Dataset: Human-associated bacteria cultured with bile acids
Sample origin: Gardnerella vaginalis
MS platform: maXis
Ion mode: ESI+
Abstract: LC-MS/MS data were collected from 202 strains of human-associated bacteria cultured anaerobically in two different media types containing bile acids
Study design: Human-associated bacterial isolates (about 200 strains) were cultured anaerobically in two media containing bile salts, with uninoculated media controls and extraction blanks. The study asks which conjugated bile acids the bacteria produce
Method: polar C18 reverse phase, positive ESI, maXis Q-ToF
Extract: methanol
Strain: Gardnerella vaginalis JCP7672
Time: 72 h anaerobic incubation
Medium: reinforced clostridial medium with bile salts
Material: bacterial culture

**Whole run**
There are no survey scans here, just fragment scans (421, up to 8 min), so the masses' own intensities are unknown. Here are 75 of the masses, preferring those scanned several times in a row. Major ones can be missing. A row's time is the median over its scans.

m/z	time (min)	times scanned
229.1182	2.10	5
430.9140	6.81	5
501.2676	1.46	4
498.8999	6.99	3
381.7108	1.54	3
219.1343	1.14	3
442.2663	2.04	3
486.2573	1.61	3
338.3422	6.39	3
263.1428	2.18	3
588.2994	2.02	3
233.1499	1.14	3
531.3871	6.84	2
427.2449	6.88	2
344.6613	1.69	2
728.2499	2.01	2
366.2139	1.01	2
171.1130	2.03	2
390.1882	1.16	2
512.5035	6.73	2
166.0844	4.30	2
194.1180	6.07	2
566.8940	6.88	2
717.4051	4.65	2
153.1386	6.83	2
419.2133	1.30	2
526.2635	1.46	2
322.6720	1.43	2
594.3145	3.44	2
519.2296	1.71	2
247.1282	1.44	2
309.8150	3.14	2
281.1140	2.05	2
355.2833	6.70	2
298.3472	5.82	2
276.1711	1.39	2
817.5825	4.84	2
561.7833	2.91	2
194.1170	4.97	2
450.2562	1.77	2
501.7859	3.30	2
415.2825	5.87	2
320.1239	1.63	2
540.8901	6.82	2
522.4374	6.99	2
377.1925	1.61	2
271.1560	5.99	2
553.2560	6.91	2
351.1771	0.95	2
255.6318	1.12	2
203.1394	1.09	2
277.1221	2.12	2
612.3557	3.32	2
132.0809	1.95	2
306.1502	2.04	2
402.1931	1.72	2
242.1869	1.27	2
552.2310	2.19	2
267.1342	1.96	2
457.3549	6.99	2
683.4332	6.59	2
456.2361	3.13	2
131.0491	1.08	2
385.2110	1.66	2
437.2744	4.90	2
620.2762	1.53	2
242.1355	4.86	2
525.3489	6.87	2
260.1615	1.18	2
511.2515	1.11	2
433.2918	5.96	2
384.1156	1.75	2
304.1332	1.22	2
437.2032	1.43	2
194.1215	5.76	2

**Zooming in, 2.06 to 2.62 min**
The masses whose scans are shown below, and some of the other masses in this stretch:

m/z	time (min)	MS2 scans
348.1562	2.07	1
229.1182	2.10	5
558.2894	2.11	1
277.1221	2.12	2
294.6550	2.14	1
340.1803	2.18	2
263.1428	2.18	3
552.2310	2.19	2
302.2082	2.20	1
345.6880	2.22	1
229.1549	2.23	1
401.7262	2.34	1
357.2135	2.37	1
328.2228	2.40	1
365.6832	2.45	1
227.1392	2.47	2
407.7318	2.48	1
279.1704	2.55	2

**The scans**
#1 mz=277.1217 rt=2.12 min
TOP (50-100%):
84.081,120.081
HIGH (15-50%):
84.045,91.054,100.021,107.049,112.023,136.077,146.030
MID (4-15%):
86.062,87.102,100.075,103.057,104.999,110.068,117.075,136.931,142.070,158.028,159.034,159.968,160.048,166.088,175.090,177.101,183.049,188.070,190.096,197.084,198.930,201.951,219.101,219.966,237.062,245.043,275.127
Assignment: By mass alone: 120.081 C8H10N+, 91.054 C7H7+, 84.081 C5H10N+, 84.045 C4H6NO+. No confident formula. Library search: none.

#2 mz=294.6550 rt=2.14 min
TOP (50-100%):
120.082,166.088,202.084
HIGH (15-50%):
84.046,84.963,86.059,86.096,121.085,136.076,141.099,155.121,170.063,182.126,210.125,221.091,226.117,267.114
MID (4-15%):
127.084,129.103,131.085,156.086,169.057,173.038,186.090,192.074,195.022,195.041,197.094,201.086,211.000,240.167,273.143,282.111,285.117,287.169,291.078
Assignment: By mass alone: 86.096 C5H12N+. No confident formula. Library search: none.

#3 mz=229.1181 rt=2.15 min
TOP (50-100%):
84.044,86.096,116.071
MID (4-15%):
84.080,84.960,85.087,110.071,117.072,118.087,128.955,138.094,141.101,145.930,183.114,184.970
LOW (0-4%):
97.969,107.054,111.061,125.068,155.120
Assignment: C10H17N2O4+; most likely C10H16N2O4 as [M+H]+. No structure assigned. Confidence 0.77. Class: Carboxylic acids and derivatives.
Peak assignments: 84.044 = C4H6NO+; 84.080 = C5H10N+; 86.096 = C5H12N+; 116.071 = C5H10NO2+; 118.087 = C5H12NO2+; 183.114 = C9H15N2O2+ (loss of CH2O2)

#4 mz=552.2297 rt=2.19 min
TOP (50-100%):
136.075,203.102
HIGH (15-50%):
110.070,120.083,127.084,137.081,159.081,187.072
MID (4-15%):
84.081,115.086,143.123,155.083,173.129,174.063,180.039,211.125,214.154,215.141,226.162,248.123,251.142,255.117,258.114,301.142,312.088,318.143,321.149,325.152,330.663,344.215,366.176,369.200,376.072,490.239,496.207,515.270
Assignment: C24H34N5O10+; most likely C24H33N5O10 as [M+H]+. No structure assigned. A better scan would help confirm this. Confidence 0.92.
Peak assignments: 84.081 = C5H10N+; 115.086 = C5H11N2O+; 136.075 = C8H10NO+; 159.081 = C11H11O+; 173.129 = C8H17N2O2+; 180.039 = C7H6N3O3+; 187.072 = C7H11N2O4+; 203.102 = C8H15N2O4+; 214.154 = C10H20N3O2+; 248.123 = C9H18N3O5+; 251.142 = C18H19O+; 255.117 = C20H15+; 312.088 = C17H14NO5+; 318.143 = C16H20N3O4+; 321.149 = C21H21O3+; 376.072 = C11H14N5O10+
Possible structures for C24H33N5O10 [M+H]+ (probability): CC(NC(=O)C(N)CC(=O)O)C(=O)NC(Cc1ccc(O)cc1)C(=O)N1CCCC1C(=O)NC(CO)C(=O)O 0.49; not listed 0.51

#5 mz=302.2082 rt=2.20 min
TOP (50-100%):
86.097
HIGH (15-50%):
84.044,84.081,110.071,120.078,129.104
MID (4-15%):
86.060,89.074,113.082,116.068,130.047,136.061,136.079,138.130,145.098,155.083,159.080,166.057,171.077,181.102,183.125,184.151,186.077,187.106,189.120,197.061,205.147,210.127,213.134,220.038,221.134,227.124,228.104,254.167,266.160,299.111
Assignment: Best ion formula, uncertain: C14H28N3O4+. A better scan would help confirm this. Confidence 0.87.
Peak assignments: 84.044 = C4H6NO+; 84.081 = C5H10N+; 86.060 = C4H8NO+; 86.097 = C5H12N+; 110.071 = C5H8N3+; 136.061 = C4H10NO4+; 159.080 = C11H11O+; 171.077 = C7H11N2O3+; 186.077 = C8H12NO4+
Possible structures for C14H27N3O4 [M+H]+ (probability): Ile-Gly-Ile, CCC(C)C(N)C(=O)NCC(=O)NC(C(=O)O)C(C)CC 0.12; Ile-Leu-Gly, CCC(C)C(N)C(=O)NC(CC(C)C)C(=O)NCC(=O)O 0.05; Ile-Ile-Gly, CCC(C)C(N)C(=O)NC(C(=O)NCC(=O)O)C(C)CC 0.05; Leu-Ile-Gly, CCC(C)C(NC(=O)C(N)CC(C)C)C(=O)NCC(=O)O 0.04; not listed 0.74

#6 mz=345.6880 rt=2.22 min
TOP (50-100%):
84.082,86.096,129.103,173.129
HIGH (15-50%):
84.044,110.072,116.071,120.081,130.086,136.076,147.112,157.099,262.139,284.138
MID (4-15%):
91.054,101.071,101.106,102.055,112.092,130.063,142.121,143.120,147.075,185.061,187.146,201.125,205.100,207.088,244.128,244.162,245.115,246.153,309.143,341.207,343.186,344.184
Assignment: By mass alone: 136.076 C8H10NO+, 129.103 C6H13N2O+, 120.081 C8H10N+, 116.071 C5H10NO2+, 102.055 C4H8NO2+, 101.071 C4H9N2O+, 91.054 C7H7+, 86.096 C5H12N+, 84.082 C5H10N+, 84.044 C4H6NO+. No confident formula. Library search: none.

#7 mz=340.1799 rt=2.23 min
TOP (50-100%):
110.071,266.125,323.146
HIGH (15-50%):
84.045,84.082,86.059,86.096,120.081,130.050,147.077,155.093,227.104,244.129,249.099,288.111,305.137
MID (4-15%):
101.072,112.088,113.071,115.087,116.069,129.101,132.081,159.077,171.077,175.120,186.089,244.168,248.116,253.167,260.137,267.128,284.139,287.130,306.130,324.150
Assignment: By mass alone: 132.081 C9H10N+, 130.050 C5H8NO3+, 120.081 C8H10N+, 115.087 C5H11N2O+, 113.071 C5H9N2O+, 101.072 C4H9N2O+, 86.096 C5H12N+, 86.059 C4H8NO+, 84.082 C5H10N+, 84.045 C4H6NO+. No confident formula. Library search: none.

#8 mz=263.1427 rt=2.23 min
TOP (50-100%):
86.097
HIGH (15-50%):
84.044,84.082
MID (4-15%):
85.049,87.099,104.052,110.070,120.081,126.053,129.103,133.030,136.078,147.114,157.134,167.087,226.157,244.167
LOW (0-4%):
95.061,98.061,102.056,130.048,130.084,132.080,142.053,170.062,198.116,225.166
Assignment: Tentatively Leu-met, CSCCC(NC(=O)C(N)CC(C)C)C(=O)O or a related isomer (C11H22N2O3S, [M+H]+). A better scan would help confirm this. Confidence 0.54.
Peak assignments: 84.044 = C4H6NO+; 86.097 = C5H12N+; 104.052 = C4H10NS+; 120.081 = C8H10N+; 129.103 = C6H13N2O+; 157.134 = C8H17N2O+

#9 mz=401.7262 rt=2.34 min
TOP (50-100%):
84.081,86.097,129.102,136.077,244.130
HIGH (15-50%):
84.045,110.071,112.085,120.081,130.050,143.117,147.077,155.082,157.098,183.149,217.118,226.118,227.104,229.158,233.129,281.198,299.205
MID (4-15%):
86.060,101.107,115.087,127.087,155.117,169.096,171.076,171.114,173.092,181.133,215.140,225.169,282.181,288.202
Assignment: By mass alone: 173.092 C7H13N2O3+, 171.076 C7H11N2O3+, 130.050 C5H8NO3+, 127.087 C6H11N2O+, 120.081 C8H10N+, 115.087 C5H11N2O+, 101.107 C5H13N2+, 86.097 C5H12N+, 86.060 C4H8NO+, 84.081 C5H10N+, 84.045 C4H6NO+. No confident formula. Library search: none.

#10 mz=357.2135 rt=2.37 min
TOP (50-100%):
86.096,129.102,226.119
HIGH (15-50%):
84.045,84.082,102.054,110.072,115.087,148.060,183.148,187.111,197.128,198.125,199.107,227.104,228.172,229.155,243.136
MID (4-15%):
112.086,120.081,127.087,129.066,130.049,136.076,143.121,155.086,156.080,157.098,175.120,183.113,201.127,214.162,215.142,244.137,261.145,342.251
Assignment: C16H29N4O5+; most likely C16H28N4O5 as [M+H]+. No structure assigned. Confidence 0.89.
Peak assignments: 84.045 = C4H6NO+; 84.082 = C5H10N+; 86.096 = C5H12N+; 102.054 = C4H8NO2+; 110.072 = C5H8N3+; 112.086 = C5H10N3+; 115.087 = C5H11N2O+; 120.081 = C8H10N+; 127.087 = C6H11N2O+; 129.066 = C5H9N2O2+; 129.102 = C6H13N2O+; 130.049 = C5H8NO3+; 136.076 = C8H10NO+; 148.060 = C5H10NO4+; 155.086 = C12H11+; 157.098 = C7H13N2O2+; 183.113 = C9H15N2O2+; 187.111 = C13H15O+; 197.128 = C10H17N2O2+; 199.107 = C9H15N2O3+; 201.127 = C14H17O+; 226.119 = C10H16N3O3+; 227.104 = C10H15N2O4+; 229.155 = C11H21N2O3+; 243.136 = C14H17N3O+•; 261.145 = C11H21N2O5+ (loss of C5H8N2)

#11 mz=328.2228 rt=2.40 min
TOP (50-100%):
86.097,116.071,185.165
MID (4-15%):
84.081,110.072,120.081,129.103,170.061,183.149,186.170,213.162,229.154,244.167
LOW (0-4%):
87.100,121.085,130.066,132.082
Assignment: C16H30N3O4+; most likely C16H29N3O4 as [M+H]+. No structure assigned. Confidence 0.98.
Peak assignments: 84.081 = C5H10N+; 86.097 = C5H12N+; 110.072 = C5H8N3+; 116.071 = C5H10NO2+; 120.081 = C8H10N+; 170.061 = C11H8NO+; 183.149 = C10H19N2O+; 185.165 = C10H21N2O+; 229.154 = C11H21N2O3+ (loss of C5H9NO)
Possible structures for C16H29N3O4 [M+H]+ (probability): Val-Leu-Pro, CC(C)CC(NC(=O)C(N)C(C)C)C(=O)N1CCCC1C(=O)O 0.04; Leu-Val-Pro, CC(C)CC(N)C(=O)NC(C(=O)N1CCCC1C(=O)O)C(C)C 0.04; Val-Ile-Pro, CCC(C)C(NC(=O)C(N)C(C)C)C(=O)N1CCCC1C(=O)O 0.03; Ile-Val-Pro, CCC(C)C(N)C(=O)NC(C(=O)N1CCCC1C(=O)O)C(C)C 0.03; not listed 0.86

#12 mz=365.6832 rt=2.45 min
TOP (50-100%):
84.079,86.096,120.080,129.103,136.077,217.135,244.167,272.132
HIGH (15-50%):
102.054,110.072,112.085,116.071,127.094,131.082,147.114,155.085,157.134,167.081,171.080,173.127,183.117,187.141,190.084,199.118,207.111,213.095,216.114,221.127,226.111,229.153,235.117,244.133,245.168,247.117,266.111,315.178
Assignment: By mass alone: 155.085 C12H11+, 129.103 C6H13N2O+, 120.080 C8H10N+, 116.071 C5H10NO2+, 86.096 C5H12N+. No confident formula. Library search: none.

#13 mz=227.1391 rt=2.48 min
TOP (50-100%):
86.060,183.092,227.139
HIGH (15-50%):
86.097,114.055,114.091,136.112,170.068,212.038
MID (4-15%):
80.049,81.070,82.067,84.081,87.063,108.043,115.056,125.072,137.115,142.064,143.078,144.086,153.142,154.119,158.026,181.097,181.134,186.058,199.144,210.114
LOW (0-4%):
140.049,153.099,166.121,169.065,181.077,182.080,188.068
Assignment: [M+H]+ of C11H18N2O3; probably cyclo(L-Leu-L-4-Hyp), CC(C)CC1NC(=O)C2CC(O)CN2C1=O or a near isomer. Confidence 0.81.
Peak assignments: 80.049 = C5H6N+; 81.070 = C6H9+; 84.081 = C5H10N+; 86.060 = C4H8NO+; 86.097 = C5H12N+; 114.055 = C5H8NO2+; 114.091 = C6H12NO+; 125.072 = C6H9N2O+; 136.112 = C9H14N+ (loss of C2H5NO3); 142.064 = C10H8N+; 170.068 = C7H10N2O3+•; 181.097 = C9H13N2O2+ (loss of C2H6O); 181.134 = C10H17N2O+ (loss of CH2O2); 182.080 = C9H12NO3+ (loss of C2H7N); 199.144 = C10H19N2O2+ (loss of CO); 227.139 = C11H19N2O3+ (precursor)
Possible structures for C11H18N2O3 [M+H]+ (probability): cyclo(L-Leu-L-4-Hyp), CC(C)CC1NC(=O)C2CC(O)CN2C1=O 0.25; CC(C)CC1NC(=O)C2C(O)CCN2C1=O 0.13; CCC(C)C1NC(=O)C2CC(O)CN2C1=O 0.05; not listed 0.57

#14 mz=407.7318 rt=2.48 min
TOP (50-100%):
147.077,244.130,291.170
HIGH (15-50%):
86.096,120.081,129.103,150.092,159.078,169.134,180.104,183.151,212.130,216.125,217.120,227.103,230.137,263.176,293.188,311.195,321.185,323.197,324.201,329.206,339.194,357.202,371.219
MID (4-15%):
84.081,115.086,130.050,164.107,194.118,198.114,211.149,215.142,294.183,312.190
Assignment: By mass alone: 169.134 C9H17N2O+, 130.050 C5H8NO3+, 129.103 C6H13N2O+, 120.081 C8H10N+, 115.086 C5H11N2O+, 86.096 C5H12N+, 84.081 C5H10N+. No confident formula. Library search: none.

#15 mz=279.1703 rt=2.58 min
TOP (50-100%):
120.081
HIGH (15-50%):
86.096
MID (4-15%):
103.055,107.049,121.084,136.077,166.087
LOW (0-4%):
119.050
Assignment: Tentatively H-Phe-Leu-OH, CC(C)CC(NC(=O)C(N)Cc1ccccc1)C(=O)O or a related isomer (C15H22N2O3, [M+H]+). Confidence 0.54.
Peak assignments: 86.096 = C5H12N+; 107.049 = C7H7O+; 120.081 = C8H10N+; 166.087 = C9H12NO2+

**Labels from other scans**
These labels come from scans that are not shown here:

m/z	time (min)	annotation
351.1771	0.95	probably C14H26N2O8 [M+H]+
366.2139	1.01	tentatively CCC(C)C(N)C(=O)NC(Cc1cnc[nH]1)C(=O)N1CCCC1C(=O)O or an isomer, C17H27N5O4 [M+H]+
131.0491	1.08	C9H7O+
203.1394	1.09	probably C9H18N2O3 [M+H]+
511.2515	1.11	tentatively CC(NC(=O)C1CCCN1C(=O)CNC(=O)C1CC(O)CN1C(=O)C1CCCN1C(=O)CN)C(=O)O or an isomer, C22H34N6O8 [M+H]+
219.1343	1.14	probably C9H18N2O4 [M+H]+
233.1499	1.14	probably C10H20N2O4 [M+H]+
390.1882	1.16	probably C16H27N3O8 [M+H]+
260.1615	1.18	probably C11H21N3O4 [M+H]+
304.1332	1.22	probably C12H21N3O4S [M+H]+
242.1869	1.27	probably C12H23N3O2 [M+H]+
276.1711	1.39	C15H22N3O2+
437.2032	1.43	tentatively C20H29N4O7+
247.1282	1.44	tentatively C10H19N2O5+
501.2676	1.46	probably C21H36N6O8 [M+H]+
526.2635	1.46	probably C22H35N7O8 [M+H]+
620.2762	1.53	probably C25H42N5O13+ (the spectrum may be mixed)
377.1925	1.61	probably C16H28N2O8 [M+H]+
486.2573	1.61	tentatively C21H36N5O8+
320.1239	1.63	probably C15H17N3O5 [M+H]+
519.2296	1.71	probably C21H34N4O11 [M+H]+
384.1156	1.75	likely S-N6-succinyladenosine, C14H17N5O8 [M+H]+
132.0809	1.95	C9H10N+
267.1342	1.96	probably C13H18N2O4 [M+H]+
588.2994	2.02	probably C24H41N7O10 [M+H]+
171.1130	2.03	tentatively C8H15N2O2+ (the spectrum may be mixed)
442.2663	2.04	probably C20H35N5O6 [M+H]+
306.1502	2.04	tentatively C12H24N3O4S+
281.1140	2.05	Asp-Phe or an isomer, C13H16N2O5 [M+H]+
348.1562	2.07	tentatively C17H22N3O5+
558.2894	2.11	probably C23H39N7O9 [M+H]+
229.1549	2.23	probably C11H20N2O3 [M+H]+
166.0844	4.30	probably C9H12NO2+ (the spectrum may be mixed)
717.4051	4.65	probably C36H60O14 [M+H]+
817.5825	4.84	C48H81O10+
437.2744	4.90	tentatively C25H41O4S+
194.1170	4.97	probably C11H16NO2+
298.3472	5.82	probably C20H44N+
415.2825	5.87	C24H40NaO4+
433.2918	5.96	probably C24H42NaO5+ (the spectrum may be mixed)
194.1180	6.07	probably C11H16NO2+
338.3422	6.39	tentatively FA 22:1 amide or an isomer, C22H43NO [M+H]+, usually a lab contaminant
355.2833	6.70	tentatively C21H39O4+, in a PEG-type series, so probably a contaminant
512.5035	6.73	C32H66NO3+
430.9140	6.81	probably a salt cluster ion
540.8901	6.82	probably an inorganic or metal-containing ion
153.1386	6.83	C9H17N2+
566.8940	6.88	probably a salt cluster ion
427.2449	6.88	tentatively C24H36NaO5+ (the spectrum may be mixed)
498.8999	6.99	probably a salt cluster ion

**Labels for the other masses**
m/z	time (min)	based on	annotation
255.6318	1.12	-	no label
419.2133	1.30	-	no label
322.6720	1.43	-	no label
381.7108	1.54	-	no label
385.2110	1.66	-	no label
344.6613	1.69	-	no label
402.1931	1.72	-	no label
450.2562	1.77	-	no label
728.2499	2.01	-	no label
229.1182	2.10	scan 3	probably C10H16N2O4 [M+H]+
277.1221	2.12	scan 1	no label
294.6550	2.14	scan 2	no label
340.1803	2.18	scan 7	no label
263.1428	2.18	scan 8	tentatively Leu-met or an isomer, C11H22N2O3S [M+H]+
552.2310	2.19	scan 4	probably C24H33N5O10 [M+H]+
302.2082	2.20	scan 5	tentatively C14H28N3O4+
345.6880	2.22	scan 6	no label
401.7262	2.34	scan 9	no label
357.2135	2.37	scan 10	probably C16H28N4O5 [M+H]+
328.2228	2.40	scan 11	probably C16H29N3O4 [M+H]+
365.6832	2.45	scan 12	no label
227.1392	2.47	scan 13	likely cyclo(L-Leu-L-4-Hyp) or an isomer, C11H18N2O3 [M+H]+
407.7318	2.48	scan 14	no label
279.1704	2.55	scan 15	tentatively H-Phe-Leu-OH or an isomer, C15H22N2O3 [M+H]+
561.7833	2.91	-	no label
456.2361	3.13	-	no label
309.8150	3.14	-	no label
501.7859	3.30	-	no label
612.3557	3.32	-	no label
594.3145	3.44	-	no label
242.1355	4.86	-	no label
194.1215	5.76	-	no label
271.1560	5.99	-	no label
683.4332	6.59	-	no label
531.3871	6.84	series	probably an ethoxylated polymer, in a series 44.026 Da apart in neutral mass
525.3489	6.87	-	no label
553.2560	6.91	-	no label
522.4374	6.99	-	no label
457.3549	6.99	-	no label